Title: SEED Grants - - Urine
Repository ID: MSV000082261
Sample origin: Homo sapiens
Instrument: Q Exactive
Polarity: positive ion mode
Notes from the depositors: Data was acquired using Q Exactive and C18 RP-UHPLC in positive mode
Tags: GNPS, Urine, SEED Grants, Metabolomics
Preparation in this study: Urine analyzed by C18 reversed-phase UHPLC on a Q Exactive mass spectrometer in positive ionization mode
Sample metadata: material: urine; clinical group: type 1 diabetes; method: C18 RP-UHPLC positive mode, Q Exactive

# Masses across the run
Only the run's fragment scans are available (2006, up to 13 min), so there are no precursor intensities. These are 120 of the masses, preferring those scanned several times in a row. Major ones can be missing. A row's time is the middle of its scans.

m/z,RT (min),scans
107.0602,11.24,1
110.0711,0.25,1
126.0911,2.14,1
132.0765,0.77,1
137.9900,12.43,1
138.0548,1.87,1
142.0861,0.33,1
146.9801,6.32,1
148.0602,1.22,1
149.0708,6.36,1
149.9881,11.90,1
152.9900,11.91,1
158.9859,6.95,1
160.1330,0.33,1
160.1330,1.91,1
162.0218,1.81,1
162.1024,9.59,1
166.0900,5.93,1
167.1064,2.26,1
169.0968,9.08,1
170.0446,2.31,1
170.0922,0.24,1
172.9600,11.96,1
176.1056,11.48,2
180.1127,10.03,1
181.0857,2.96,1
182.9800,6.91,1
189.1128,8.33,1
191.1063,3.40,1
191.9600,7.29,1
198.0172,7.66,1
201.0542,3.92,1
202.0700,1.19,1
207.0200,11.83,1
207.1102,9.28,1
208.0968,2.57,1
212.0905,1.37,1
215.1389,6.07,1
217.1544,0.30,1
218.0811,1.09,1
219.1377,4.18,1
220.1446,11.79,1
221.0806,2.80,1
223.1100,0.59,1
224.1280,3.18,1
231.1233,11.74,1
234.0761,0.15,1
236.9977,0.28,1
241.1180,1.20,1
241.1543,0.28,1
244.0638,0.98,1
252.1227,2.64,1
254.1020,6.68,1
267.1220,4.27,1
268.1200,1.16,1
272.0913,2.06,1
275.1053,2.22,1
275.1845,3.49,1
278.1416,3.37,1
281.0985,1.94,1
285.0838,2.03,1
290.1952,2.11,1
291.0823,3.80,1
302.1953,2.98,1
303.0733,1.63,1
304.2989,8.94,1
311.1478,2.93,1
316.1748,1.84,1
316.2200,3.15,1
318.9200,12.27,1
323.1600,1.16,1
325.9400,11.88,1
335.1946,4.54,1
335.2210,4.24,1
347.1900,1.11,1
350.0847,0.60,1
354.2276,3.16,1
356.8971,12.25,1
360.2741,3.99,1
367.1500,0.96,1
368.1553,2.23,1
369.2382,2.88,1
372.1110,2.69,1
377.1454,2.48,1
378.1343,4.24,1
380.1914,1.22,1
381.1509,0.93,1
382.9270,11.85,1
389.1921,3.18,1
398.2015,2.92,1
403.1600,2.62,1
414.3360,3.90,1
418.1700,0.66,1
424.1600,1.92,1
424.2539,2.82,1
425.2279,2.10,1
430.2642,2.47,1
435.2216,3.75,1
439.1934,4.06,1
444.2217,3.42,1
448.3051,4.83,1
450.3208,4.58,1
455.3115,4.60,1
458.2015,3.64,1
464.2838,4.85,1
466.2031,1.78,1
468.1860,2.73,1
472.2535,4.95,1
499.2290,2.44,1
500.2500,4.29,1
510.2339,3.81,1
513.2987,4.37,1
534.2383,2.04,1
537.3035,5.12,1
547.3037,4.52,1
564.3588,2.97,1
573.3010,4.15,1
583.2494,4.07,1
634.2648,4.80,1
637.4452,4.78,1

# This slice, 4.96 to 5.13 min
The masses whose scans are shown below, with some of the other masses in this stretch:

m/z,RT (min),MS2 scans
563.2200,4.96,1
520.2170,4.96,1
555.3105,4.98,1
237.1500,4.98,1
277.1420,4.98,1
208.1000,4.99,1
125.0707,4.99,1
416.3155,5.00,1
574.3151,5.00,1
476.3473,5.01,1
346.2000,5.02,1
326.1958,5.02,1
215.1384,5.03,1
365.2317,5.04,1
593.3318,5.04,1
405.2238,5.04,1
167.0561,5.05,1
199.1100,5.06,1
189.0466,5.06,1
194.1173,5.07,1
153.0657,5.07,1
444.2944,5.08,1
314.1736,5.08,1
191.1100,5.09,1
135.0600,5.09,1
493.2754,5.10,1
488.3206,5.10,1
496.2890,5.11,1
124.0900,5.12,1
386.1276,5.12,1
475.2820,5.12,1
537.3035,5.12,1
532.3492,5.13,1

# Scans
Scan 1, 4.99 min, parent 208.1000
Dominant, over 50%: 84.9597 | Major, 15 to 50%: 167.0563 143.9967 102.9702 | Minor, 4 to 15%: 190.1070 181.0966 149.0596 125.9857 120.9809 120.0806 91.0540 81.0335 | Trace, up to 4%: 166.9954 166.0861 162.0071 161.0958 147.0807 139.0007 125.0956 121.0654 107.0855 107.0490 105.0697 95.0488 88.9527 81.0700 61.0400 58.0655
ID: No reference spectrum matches. Formula: undetermined.

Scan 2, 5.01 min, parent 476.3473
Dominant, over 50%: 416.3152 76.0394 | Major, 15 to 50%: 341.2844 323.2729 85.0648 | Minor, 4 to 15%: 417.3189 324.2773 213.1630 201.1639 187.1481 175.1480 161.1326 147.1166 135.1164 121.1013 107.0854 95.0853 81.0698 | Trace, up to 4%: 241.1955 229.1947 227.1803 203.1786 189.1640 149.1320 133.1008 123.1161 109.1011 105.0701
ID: Peaks explained: 416.3152 C26H42NO3+, 341.2844 C24H37O+, 323.2729 C24H35+, 76.0394 C2H6NO2+. C27H46N3O4+; most likely C27H45N3O4 as [M+H]+. No structure assigned. Confidence 0.96. Class: Steroids and steroid derivatives.
Candidates for C27H45N3O4 [M+H]+, with the chance of each:
CC(CCC(=O)NCC(=O)O)C1CCC2C3CCC4CC(NC(N)=O)CCC4(C)C3CCC12C (in silico): 0.15
none of these: 0.85

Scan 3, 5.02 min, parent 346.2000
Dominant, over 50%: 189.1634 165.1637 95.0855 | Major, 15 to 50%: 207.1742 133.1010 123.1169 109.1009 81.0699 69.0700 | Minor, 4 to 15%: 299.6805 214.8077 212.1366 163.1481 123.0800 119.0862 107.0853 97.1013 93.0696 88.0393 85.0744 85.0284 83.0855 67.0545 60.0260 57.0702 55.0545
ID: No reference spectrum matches. Formula candidates: C20H28NO4+ 0.74. Fragments with one fitting formula: 165.1637 C12H21+, 123.1169 C9H15+, 109.1009 C8H13+, 95.0855 C7H11+, 81.0699 C6H9+.

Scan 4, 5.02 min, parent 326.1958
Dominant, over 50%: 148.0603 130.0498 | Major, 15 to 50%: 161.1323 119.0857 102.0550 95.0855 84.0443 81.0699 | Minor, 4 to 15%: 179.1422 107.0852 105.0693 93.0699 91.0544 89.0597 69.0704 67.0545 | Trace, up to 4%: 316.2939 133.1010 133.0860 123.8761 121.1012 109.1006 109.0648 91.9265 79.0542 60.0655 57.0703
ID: Fragments: 148.0603 C5H10NO4+, 130.0498 C5H8NO3+, 102.0550 C4H8NO2+, 84.0443 C4H6NO+. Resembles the [M+H-H2O]+ spectrum of 3-hydroxylauroyl glutamic acid (CCCCCCCCCC(O)CC(=O)NC(CCC(=O)O)C(=O)O, m/z 328.2118); the precursor differs by -H2. That gives C17H28NO5+.

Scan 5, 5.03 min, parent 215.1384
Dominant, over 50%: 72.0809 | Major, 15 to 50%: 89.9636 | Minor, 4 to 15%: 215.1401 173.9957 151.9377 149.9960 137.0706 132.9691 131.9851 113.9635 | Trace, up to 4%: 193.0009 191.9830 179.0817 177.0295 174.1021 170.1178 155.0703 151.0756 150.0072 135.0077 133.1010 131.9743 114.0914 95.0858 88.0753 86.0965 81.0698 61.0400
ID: Tentative composition C10H19N2O3+. Confidence 0.78.

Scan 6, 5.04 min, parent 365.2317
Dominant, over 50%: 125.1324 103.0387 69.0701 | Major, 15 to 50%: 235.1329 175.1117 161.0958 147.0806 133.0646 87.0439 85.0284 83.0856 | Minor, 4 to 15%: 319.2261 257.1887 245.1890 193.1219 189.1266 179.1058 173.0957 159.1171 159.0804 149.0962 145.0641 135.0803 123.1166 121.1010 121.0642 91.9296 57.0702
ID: Ion formula C21H33O5+; adduct and structure open. Confidence 0.99.

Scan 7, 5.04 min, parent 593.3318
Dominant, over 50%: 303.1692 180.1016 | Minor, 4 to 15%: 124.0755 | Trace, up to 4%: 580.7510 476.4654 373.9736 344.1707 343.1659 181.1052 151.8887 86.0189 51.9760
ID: Tentatively Urobilinogen, CCC1=C(C)C(Cc2[nH]c(Cc3[nH]c(CC4NC(=O)C(C)=C4CC)c(C)c3CCC(=O)O)c(CCC(=O)O)c2C)NC1=O (C33H44N4O6, [M+H]+). Confidence 0.69. Class: Tetrapyrroles and derivatives.
Candidates for C33H44N4O6 [M+H]+, with the chance of each:
Urobilinogen, CCC1=C(C)C(Cc2[nH]c(Cc3[nH]c(CC4NC(=O)C(C)=C4CC)c(C)c3CCC(=O)O)c(CCC(=O)O)c2C)NC1=O: 0.69
CCC1=C(C)C(Cc2[nH]c(Cc3[nH]c(CC4NC(=O)C(CC)=C4C)c(C)c3CCC(=O)O)c(CCC(=O)O)c2C)NC1=O: 0.06
none of these: 0.25

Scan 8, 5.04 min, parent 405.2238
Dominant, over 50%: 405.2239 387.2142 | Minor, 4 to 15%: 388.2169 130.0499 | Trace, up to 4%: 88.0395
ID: Ion formula C21H34NaO6+; adduct and structure open. Confidence 0.91.
Candidates for C21H34O6 [M+Na]+, with the chance of each:
Bicycloalternarene A, CC(C)=CCCC(C)(O)C(O)CCC(C)(O)C1CC2=C(CCC(O)C2=O)O1: 0.08
Bicycloalternarene B, CC(=CCCC(C)(O)C1CC2=C(CCC(O)C2=O)O1)CCC(O)C(C)(C)O: 0.05
none of these: 0.87

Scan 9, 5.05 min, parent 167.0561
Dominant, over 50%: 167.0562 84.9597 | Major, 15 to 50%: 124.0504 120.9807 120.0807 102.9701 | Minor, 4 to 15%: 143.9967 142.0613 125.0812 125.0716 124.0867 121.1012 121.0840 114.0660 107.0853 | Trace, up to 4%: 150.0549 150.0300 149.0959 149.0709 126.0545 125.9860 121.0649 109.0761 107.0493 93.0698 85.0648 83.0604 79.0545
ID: C6H7N4O2+; most likely C6H6N4O2 as [M+H]+. No structure assigned. Much of the strong signal is not assigned to this ion.

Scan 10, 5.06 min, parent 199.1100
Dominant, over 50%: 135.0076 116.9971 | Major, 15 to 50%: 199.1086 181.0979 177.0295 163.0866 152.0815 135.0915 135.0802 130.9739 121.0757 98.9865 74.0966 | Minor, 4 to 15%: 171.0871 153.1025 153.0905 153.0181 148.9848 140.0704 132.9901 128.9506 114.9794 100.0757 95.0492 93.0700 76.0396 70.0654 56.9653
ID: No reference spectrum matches. Formula: undetermined. Fragments with one fitting formula: 135.0802 C9H11O+, 95.0492 C6H7O+, 93.0700 C7H9+, 74.0966 C4H12N+, 70.0654 C4H8N+.

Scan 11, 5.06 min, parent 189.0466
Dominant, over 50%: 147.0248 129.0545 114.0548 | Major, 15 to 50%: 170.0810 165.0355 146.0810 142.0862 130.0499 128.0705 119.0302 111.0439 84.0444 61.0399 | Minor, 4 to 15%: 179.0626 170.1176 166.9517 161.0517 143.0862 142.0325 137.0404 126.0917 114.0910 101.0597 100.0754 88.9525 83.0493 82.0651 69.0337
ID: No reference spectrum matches. Formula: undetermined. Fragments with one fitting formula: 130.0499 C5H8NO3+, 129.0545 C6H9O3+, 128.0705 C6H10NO2+, 114.0548 C5H8NO2+, 111.0439 C6H7O2+.

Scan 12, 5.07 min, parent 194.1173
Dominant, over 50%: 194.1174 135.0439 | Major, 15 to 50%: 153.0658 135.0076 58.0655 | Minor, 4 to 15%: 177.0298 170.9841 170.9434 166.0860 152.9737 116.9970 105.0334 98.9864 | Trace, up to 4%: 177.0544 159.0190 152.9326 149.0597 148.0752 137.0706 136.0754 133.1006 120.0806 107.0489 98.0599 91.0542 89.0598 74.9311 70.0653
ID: Fragment formulas: 135.0439 C8H7O2+, 105.0334 C7H5O+, 58.0655 C3H8N+. Ion formula C11H16NO2+; adduct and structure open.

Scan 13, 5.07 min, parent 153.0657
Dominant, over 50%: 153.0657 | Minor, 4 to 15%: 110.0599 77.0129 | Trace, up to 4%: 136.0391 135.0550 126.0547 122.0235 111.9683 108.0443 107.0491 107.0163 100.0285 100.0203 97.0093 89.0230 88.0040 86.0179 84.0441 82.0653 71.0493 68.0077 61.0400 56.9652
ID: Peaks explained: 110.0599 C6H8NO+, 77.0129 C4HN2+. Ion formula C7H9N2O2+; adduct and structure open. Confidence 1.00.

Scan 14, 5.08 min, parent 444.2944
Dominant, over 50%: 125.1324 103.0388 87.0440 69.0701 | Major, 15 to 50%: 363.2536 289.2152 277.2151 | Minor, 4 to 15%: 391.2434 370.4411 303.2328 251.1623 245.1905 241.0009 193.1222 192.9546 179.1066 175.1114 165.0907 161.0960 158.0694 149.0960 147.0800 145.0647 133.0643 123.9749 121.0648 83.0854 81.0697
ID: Fragments: 363.2536 C22H35O4+, 277.2151 C18H29O2+, 125.1324 C9H17+, 103.0388 C4H7O3+, 87.0440 C4H7O2+, 69.0701 C5H9+. Tentative composition C23H42NO7+. Confidence 0.76.

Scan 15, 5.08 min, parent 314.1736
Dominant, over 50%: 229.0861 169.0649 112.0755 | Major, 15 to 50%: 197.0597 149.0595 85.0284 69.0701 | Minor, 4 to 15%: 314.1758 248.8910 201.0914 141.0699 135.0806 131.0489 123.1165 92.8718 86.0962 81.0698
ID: Fragments: 229.0861 C14H13O3+, 197.0597 C13H9O2+, 169.0649 C12H9O+, 149.0595 C9H9O2+, 112.0755 C6H10NO+, 85.0284 C4H5O2+. Ion formula C19H24NO3+; adduct and structure open. Confidence 1.00. Class: Phenols.

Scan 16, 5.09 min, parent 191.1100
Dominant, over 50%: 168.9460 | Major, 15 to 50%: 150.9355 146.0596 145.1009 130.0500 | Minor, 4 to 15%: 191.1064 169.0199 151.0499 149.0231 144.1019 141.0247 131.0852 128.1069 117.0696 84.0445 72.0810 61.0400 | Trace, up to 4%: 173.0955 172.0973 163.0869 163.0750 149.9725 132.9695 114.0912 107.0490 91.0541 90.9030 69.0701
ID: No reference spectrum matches. Formula: undetermined.

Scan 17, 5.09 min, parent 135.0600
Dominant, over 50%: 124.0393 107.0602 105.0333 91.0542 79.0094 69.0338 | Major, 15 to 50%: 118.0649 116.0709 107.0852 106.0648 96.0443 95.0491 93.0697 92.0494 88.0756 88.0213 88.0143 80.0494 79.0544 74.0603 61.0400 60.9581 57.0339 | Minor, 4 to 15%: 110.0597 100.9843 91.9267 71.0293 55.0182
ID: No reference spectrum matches. Formula: undetermined. Fragments with one fitting formula: 88.0756 C4H10NO+, 74.0603 C3H8NO+, 57.0339 C3H5O+.

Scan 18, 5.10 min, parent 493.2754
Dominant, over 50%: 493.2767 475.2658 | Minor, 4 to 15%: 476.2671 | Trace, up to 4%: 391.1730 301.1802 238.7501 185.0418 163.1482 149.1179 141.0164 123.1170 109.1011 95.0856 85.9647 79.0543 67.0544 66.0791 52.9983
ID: Tentative composition C25H42NaO8+. Another ion of the same compound would help confirm this. Confidence 0.73.

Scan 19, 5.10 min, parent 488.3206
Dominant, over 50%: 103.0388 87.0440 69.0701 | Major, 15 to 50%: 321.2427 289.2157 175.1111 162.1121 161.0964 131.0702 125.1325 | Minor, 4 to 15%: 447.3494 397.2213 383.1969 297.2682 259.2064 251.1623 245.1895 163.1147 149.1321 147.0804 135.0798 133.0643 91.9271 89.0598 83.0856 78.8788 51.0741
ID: Tentative composition C25H46NO8+. Confidence 0.78.

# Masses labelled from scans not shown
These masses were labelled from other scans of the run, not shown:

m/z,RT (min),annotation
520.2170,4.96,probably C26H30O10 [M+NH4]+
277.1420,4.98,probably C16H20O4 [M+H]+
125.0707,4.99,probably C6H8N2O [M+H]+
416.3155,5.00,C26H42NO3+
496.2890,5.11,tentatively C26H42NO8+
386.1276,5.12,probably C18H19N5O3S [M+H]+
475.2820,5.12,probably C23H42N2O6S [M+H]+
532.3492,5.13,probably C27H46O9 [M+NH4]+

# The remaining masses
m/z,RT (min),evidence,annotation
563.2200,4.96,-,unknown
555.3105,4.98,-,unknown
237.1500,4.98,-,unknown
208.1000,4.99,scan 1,unknown
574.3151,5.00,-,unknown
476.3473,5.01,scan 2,probably C27H45N3O4 [M+H]+
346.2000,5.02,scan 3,unknown
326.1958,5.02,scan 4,C17H28NO5+
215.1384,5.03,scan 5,tentatively C10H19N2O3+
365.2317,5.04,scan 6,C21H33O5+
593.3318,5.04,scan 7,"tentatively Urobilinogen, C33H44N4O6 [M+H]+"
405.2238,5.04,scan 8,C21H34NaO6+
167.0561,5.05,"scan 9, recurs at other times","probably C6H6N4O2 [M+H]+ (the spectrum may be mixed) (perhaps background, or a peak's tail)"
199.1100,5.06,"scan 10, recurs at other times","unknown (perhaps background, or a peak's tail)"
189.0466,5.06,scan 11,unknown
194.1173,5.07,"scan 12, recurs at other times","probably C11H16NO2+ (perhaps background, or a peak's tail)"
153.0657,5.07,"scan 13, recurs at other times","C7H9N2O2+ (perhaps background, or a peak's tail)"
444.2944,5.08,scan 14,tentatively C23H42NO7+
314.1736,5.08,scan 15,C19H24NO3+
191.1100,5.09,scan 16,unknown
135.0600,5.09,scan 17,unknown
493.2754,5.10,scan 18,tentatively C25H42NaO8+
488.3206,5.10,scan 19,tentatively C25H46NO8+
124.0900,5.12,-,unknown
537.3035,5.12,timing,probably [M+Na]+ of the molecule that gives 532.3492 (C27H46O9)

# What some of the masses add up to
- At 5.13 min, 2 masses probably come from one molecule, C27H46O9: 532.3492 [M+NH4]+ and 537.3035 [M+Na]+.